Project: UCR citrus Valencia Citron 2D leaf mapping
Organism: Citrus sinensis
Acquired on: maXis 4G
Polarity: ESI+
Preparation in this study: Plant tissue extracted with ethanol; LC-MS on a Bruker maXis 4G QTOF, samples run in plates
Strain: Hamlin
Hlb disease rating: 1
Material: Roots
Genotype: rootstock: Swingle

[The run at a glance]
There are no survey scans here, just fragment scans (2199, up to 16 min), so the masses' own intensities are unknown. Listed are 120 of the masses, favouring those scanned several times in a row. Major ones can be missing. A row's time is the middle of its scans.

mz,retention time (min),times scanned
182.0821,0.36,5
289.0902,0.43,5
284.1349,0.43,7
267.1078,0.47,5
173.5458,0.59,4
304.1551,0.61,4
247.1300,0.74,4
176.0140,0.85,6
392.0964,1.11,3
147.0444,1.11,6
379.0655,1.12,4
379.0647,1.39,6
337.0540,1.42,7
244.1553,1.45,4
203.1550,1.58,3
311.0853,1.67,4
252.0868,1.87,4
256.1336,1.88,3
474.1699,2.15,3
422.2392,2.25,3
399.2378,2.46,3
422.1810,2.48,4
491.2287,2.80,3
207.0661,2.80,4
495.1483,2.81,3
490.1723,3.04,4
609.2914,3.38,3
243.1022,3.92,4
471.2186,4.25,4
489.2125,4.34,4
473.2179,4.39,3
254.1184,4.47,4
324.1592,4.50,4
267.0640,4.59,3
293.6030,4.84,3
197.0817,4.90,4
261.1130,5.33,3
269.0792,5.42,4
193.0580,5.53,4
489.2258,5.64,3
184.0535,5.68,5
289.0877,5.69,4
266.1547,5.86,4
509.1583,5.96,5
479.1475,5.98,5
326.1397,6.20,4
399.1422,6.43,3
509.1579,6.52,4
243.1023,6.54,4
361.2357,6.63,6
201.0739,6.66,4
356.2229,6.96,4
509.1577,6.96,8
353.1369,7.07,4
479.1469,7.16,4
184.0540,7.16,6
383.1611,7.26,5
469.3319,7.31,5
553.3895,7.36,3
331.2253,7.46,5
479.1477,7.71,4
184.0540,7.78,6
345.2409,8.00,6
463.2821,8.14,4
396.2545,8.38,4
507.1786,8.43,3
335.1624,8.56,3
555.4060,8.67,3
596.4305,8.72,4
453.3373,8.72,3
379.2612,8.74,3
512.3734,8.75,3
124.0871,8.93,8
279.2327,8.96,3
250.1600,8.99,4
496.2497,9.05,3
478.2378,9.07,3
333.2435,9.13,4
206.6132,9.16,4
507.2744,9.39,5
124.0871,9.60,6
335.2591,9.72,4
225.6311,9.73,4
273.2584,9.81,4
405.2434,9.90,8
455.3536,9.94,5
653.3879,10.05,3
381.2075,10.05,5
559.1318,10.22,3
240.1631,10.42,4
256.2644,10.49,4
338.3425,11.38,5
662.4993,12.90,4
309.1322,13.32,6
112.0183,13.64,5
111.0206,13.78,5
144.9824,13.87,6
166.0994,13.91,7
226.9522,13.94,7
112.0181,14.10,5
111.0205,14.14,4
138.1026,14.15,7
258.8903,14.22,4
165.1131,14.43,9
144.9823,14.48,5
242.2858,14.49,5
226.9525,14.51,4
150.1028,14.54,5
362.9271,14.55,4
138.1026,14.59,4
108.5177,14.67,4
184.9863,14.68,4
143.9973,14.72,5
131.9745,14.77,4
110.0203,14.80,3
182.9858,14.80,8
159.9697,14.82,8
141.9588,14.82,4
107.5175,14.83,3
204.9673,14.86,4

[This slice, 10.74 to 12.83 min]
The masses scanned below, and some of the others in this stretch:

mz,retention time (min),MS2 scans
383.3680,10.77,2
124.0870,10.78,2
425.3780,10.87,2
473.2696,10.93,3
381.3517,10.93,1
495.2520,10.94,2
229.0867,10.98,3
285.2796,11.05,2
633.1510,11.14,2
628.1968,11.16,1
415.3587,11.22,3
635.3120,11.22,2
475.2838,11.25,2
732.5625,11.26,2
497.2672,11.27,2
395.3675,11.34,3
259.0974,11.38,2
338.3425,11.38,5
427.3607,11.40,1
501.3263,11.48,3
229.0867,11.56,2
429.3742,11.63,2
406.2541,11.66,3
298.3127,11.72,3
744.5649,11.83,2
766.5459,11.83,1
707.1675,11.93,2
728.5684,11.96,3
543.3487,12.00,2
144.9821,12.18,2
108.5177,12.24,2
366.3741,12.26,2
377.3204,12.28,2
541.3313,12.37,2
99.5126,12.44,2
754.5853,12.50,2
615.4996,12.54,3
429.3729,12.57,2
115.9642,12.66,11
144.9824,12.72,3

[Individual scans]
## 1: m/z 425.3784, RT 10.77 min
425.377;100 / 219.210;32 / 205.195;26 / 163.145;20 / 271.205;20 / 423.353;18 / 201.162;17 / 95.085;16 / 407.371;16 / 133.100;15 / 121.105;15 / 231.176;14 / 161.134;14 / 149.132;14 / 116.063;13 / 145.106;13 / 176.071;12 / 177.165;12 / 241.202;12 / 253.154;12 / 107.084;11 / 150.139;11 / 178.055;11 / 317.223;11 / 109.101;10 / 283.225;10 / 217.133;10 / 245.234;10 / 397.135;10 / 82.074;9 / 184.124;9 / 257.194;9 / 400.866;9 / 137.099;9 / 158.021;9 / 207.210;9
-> Composition C30H49O+; not identified further.

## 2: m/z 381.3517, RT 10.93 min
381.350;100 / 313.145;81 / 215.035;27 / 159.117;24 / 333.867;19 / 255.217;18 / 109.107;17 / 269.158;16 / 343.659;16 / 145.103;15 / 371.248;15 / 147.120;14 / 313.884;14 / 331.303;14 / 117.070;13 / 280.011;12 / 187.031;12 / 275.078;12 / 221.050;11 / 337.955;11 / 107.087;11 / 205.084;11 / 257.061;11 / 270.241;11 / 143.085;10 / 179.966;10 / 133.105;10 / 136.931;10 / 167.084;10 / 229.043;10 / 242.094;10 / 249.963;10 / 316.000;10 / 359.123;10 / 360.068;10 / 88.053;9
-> Tentative composition C28H45+. A better scan would help confirm this. Some main peaks are unassigned, so the spectrum may be mixed.

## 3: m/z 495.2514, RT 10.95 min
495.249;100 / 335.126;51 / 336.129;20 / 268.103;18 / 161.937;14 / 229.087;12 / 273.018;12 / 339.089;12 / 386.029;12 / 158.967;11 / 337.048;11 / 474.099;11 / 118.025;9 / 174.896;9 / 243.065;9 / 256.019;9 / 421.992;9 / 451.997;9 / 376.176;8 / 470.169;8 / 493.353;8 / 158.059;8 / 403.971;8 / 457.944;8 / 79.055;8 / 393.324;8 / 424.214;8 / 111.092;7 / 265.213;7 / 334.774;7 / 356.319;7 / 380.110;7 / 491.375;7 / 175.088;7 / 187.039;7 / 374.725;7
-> Fragments with one fitting formula: 111.092 C6H11N2+, 79.055 C6H7+.

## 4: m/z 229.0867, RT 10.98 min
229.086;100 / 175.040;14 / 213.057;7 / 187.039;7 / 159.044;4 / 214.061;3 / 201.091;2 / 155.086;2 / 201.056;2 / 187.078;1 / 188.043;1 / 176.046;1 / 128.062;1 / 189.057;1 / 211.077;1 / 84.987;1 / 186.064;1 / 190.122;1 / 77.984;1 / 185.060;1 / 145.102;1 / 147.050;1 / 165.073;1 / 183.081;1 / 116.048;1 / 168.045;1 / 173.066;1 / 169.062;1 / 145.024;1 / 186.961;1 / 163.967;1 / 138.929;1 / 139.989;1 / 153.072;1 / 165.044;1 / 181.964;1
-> C14H13O3+; most likely C14H12O3 as [M+H]+. No structure assigned. Confidence 0.95.
Structure candidates for C14H12O3 [M+H]+, most likely first:
- Seselin, CC1(C)C=Cc2c(ccc3ccc(=O)oc23)O1: 19%
- Xanthyletin, CC1(C)C=Cc2cc3ccc(=O)oc3cc2O1: 11%
- not listed: 70%
Peaks:
- 145.102 C11H13+ loss of C3O3
- 155.086 C12H11+ loss of C2H2O3
- 159.044 C10H7O2+ loss of C4H6O
- 175.040 C10H7O3+ loss of C4H6
- 183.081 C13H11O+ loss of CH2O2
- 185.060 C12H9O2+ loss of C2H4O
- 187.039 C11H7O3+ loss of C3H6
- 201.056 C12H9O3+ loss of C2H4
- 201.091 C13H13O2+ loss of CO
- 211.077 C14H11O2+ loss of H2O
- 229.086 precursor

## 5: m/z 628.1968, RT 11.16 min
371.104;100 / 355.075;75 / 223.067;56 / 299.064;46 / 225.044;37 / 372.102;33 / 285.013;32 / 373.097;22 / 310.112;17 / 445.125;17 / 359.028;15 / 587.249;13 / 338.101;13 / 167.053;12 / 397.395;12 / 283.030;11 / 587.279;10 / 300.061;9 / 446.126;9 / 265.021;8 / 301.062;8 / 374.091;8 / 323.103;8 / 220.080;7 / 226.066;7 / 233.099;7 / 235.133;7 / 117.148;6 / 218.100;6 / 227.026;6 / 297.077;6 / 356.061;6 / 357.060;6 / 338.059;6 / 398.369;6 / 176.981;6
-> Reads as siloxane background ion. Confidence 0.95.

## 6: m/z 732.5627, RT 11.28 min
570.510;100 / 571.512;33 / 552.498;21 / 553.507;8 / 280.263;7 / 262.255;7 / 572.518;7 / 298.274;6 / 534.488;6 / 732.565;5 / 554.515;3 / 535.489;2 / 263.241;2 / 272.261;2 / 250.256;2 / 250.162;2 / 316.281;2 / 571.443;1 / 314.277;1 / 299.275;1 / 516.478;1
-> C40H78NO10+; most likely C40H77NO10 as [M+H]+. No structure assigned. Confidence 0.99. Likely class: Sphingolipids.
Peaks:
- 262.255 C18H32N+
- 280.263 C18H34NO+
- 298.274 C18H36NO2+
- 534.488 C34H64NO3+ loss of C6H14O7
- 552.498 C34H66NO4+ loss of C6H12O6
- 570.510 C34H68NO5+ loss of C6H10O5
- 732.565 precursor

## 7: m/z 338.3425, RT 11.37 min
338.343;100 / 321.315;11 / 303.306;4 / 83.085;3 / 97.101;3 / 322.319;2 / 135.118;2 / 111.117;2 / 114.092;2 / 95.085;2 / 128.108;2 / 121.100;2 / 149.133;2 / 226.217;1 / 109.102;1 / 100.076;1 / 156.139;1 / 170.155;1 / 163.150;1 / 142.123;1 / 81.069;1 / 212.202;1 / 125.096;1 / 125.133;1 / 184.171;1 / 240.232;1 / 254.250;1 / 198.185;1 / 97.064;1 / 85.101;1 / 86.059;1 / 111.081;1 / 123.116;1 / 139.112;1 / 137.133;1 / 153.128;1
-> Lipid FA 22:1 amide (C22H43NO, [M+H]+), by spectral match. (fatty acid amide).
Peaks:
- 81.069 C6H9+
- 83.085 C6H11+
- 85.101 C6H13+
- 86.059 C4H8NO+
- 95.085 C7H11+
- 97.064 C6H9O+
- 97.101 C7H13+
- 100.076 C5H10NO+
- 109.102 C8H13+
- 111.081 C7H11O+
- 111.117 C8H15+
- 114.092 C6H12NO+
- 121.100 C9H13+
- 123.116 C9H15+
- 125.096 C8H13O+
- 125.133 C9H17+
- 128.108 C7H14NO+
- 135.118 C10H15+
- 137.133 C10H17+
- 139.112 C9H15O+ loss of C13H29N
- 142.123 C8H16NO+ loss of C14H28
- 149.133 C11H17+
- 153.128 C10H17O+ loss of C12H27N
- 156.139 C9H18NO+ loss of C13H26
- 163.150 C12H19+
- 170.155 C10H20NO+ loss of C12H24
- 184.171 C11H22NO+ loss of C11H22
- 198.185 C12H24NO+ loss of C10H20
- 212.202 C13H26NO+ loss of C9H18
- 226.217 C14H28NO+ loss of C8H16
- 240.232 C15H30NO+ loss of C7H14
- 254.250 C16H32NO+ loss of C6H12
- 303.306 C22H39+ loss of H2O + NH3
- 321.315 C22H41O+ loss of NH3
- 338.343 precursor

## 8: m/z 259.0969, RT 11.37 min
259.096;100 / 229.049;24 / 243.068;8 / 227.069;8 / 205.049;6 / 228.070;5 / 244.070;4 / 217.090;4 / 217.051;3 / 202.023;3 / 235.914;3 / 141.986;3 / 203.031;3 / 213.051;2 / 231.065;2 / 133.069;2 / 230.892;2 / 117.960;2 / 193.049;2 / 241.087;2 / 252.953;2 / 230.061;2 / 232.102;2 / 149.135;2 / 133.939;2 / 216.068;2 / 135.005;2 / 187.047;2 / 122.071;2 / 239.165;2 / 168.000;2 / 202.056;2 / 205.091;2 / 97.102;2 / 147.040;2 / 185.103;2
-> Composition C15H15O4+; not identified further. Confidence 1.00.
Structure candidates for C15H14O4 [M+H]+, most likely first:
- Xanthoxyletin, COc1c2c(cc3oc(=O)ccc13)OC(C)(C)C=C2: 7%
- 5-Methoxyseselin, COc1cc2c(c3oc(=O)ccc13)C=CC(C)(C)O2: 5%
- Luvangetin, COc1c2c(cc3ccc(=O)oc13)C=CC(C)(C)O2: 3%
- not listed: 85%
Peaks:
- 193.049 C10H9O4+ loss of C5H6
- 205.049 C11H9O4+ loss of C4H6
- 217.051 C12H9O4+ loss of C3H6
- 227.069 C14H11O3+ loss of CH4O
- 229.049 C13H9O4+ loss of C2H6
- 231.065 C13H11O4+ loss of C2H4
- 241.087 C15H13O3+ loss of H2O
- 259.096 precursor

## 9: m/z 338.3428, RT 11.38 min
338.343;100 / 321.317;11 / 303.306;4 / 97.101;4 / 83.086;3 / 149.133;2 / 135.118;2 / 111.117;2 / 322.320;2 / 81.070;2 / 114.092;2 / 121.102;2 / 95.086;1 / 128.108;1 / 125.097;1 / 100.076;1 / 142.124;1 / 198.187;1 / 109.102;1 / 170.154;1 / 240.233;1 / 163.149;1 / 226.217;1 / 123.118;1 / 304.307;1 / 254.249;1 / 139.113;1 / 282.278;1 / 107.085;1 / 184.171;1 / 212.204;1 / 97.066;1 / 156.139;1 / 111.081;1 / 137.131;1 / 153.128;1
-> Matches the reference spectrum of FA 22:1 amide: C22H43NO, ion [M+H]+. The chain is known only by its carbons and double bonds.
Peaks:
- 81.070 C6H9+
- 83.086 C6H11+
- 95.086 C7H11+
- 97.066 C6H9O+
- 97.101 C7H13+
- 100.076 C5H10NO+
- 107.085 C8H11+
- 109.102 C8H13+
- 111.081 C7H11O+
- 111.117 C8H15+
- 114.092 C6H12NO+
- 121.102 C9H13+
- 123.118 C9H15+
- 125.097 C8H13O+
- 128.108 C7H14NO+
- 135.118 C10H15+
- 137.131 C10H17+
- 139.113 C9H15O+ loss of C13H29N
- 142.124 C8H16NO+ loss of C14H28
- 149.133 C11H17+
- 153.128 C10H17O+ loss of C12H27N
- 156.139 C9H18NO+ loss of C13H26
- 163.149 C12H19+
- 170.154 C10H20NO+ loss of C12H24
- 184.171 C11H22NO+ loss of C11H22
- 198.187 C12H24NO+ loss of C10H20
- 226.217 C14H28NO+ loss of C8H16
- 240.233 C15H30NO+ loss of C7H14
- 254.249 C16H32NO+ loss of C6H12
- 282.278 C18H36NO+ loss of C4H8
- 303.306 C22H39+ loss of H2O + NH3
- 321.317 C22H41O+ loss of NH3
- 338.343 precursor

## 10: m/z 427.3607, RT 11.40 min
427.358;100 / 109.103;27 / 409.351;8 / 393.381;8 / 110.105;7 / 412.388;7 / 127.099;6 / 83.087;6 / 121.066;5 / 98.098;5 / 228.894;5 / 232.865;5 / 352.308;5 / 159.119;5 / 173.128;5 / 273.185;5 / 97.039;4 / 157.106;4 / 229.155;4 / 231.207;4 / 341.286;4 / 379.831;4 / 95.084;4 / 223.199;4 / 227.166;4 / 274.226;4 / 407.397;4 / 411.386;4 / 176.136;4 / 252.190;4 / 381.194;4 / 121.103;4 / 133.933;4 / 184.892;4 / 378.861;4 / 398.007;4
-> Tentative composition C29H47O2+. A better scan would help confirm this.

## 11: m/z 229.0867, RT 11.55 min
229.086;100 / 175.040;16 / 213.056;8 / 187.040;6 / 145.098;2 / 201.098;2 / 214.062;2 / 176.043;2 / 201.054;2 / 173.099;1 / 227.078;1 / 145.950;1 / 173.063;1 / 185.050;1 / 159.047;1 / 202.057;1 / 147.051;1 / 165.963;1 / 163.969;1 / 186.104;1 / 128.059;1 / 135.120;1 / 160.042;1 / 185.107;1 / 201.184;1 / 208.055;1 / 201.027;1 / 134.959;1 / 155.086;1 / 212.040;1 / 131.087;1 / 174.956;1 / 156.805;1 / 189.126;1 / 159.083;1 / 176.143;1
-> Composition C14H13O3+; not identified further. Confidence 0.97. Likely class: Coumarins and derivatives.
Structure candidates, most likely first:
- Marmesin, CC(C)(O)C1Cc2cc3ccc(=O)oc3cc2O1 as [M+H-H2O]+: 12%
- 2-prop-1-en-2-yl-2,3-dihydrofuro[2,3-g]chromen-6-one, C=C(C)C1Cc2cc3oc(=O)ccc3cc2O1 as [M+H]+: 8%
- CC1(C)Oc2ccc3ccc(=O)oc3c2CC1O as [M+H-H2O]+: 5%
- Aegelinol, CC1(C)Oc2cc3oc(=O)ccc3cc2CC1O as [M+H-H2O]+: 5%
- not listed: 70%
Peaks:
- 131.087 C10H11+ loss of C4H2O3
- 155.086 C12H11+ loss of C2H2O3
- 175.040 C10H7O3+ loss of C4H6
- 187.040 C11H7O3+ loss of C3H6
- 201.054 C12H9O3+ loss of C2H4
- 213.056 C13H9O3+ loss of CH4
- 229.086 precursor

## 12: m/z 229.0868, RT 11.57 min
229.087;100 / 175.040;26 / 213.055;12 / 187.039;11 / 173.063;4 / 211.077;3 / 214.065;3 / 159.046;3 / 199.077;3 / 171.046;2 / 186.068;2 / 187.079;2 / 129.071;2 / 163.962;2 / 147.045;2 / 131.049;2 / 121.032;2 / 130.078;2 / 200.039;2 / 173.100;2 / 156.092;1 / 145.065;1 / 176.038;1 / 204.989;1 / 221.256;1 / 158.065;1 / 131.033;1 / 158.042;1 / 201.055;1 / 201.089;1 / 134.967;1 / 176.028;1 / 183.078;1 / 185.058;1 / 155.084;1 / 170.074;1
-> Composition C14H13O3+; not identified further. Confidence 1.00.
Peaks:
- 129.071 C10H9+ loss of C4H4O3
- 131.049 C9H7O+ loss of C5H6O2
- 145.065 C10H9O+ loss of C4H4O2
- 147.045 C9H7O2+ loss of C5H6O
- 175.040 C10H7O3+ loss of C4H6
- 185.058 C12H9O2+ loss of C2H4O
- 187.039 C11H7O3+ loss of C3H6
- 199.077 C13H11O2+ loss of CH2O
- 201.055 C12H9O3+ loss of C2H4
- 211.077 C14H11O2+ loss of H2O
- 213.055 C13H9O3+ loss of CH4
- 229.087 precursor

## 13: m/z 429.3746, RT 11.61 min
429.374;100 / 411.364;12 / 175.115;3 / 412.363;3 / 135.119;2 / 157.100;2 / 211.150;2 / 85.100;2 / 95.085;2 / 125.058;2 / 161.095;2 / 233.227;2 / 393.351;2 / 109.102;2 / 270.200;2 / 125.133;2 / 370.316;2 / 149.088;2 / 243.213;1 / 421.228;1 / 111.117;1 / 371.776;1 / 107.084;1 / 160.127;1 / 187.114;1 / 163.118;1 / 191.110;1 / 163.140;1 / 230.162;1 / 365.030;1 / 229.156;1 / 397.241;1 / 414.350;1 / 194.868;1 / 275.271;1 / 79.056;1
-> Tentative composition C29H49O2+. Confidence 0.63.
Peaks:
- 79.056 C6H7+
- 85.100 C6H13+
- 95.085 C7H11+
- 109.102 C8H13+
- 111.117 C8H15+
- 125.133 C9H17+
- 157.100 C12H13+
- 161.095 C11H13O+
- 211.150 C16H19+
- 233.227 C17H29+ loss of C12H20O2
- 243.213 C18H27+ loss of C11H22O2
- 275.271 C20H35+ loss of C9H14O2
- 393.351 C29H45+ loss of 2 H2O
- 411.364 C29H47O+ loss of H2O
- 429.374 precursor

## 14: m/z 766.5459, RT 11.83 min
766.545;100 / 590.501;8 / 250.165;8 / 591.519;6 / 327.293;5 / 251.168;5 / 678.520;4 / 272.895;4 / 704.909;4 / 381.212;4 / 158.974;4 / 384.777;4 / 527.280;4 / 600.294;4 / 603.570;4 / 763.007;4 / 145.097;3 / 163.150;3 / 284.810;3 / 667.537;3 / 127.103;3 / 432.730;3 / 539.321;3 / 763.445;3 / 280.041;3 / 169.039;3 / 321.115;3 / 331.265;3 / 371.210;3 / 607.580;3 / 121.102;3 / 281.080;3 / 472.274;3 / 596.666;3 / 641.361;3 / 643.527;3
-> Tentative composition C41H77NNaO10+. Another ion of the same compound would help confirm this.

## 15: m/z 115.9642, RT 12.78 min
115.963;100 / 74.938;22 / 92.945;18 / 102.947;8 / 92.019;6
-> Likely nickel adduct ion: NiC2H4NO+. Confidence 0.58.

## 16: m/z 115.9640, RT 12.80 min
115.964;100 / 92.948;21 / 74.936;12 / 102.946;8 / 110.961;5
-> Reads as inorganic or metal-containing ion. Confidence 0.80.

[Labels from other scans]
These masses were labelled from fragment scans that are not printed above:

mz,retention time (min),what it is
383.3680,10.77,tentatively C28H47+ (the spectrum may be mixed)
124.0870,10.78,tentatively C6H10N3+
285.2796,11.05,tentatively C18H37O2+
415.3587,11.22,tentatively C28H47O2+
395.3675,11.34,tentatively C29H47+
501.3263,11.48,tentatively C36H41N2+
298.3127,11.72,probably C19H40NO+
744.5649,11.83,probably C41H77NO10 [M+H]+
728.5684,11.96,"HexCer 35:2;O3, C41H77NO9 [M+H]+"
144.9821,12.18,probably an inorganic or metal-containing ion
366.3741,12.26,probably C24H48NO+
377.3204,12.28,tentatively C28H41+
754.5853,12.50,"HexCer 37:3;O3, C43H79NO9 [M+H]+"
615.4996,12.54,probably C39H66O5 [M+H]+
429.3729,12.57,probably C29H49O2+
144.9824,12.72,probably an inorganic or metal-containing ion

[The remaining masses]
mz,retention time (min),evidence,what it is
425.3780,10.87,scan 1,probably C30H49O+
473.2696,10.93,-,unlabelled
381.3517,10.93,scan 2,tentatively C28H45+ (the spectrum may be mixed)
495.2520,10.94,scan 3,unlabelled
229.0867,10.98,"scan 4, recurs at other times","probably C14H12O3 [M+H]+ (perhaps background, or a peak's tail)"
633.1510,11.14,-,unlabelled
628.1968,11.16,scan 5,probably a siloxane background ion
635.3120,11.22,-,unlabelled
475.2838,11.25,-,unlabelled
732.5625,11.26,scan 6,probably C40H77NO10 [M+H]+
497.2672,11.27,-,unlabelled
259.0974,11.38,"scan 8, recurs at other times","C15H15O4+ (perhaps background, or a peak's tail)"
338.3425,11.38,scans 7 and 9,"putatively FA 22:1 amide, C22H43NO [M+H]+, usually a lab contaminant"
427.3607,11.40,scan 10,tentatively C29H47O2+
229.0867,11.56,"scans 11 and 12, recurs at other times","C14H13O3+ (perhaps background, or a peak's tail)"
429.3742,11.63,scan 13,tentatively C29H49O2+
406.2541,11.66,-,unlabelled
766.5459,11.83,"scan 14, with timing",probably [M+Na]+ of the molecule that gives 744.5649 (C41H77NO10)
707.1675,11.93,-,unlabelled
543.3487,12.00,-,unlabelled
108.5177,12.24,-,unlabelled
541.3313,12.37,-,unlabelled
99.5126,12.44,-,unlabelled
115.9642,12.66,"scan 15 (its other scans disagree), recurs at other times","probably a nickel adduct ion (perhaps background, or a peak's tail)"

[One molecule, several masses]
- At 11.83 min, 2 masses probably come from one molecule, C41H77NO10: 744.5649 [M+H]+ and 766.5459 [M+Na]+.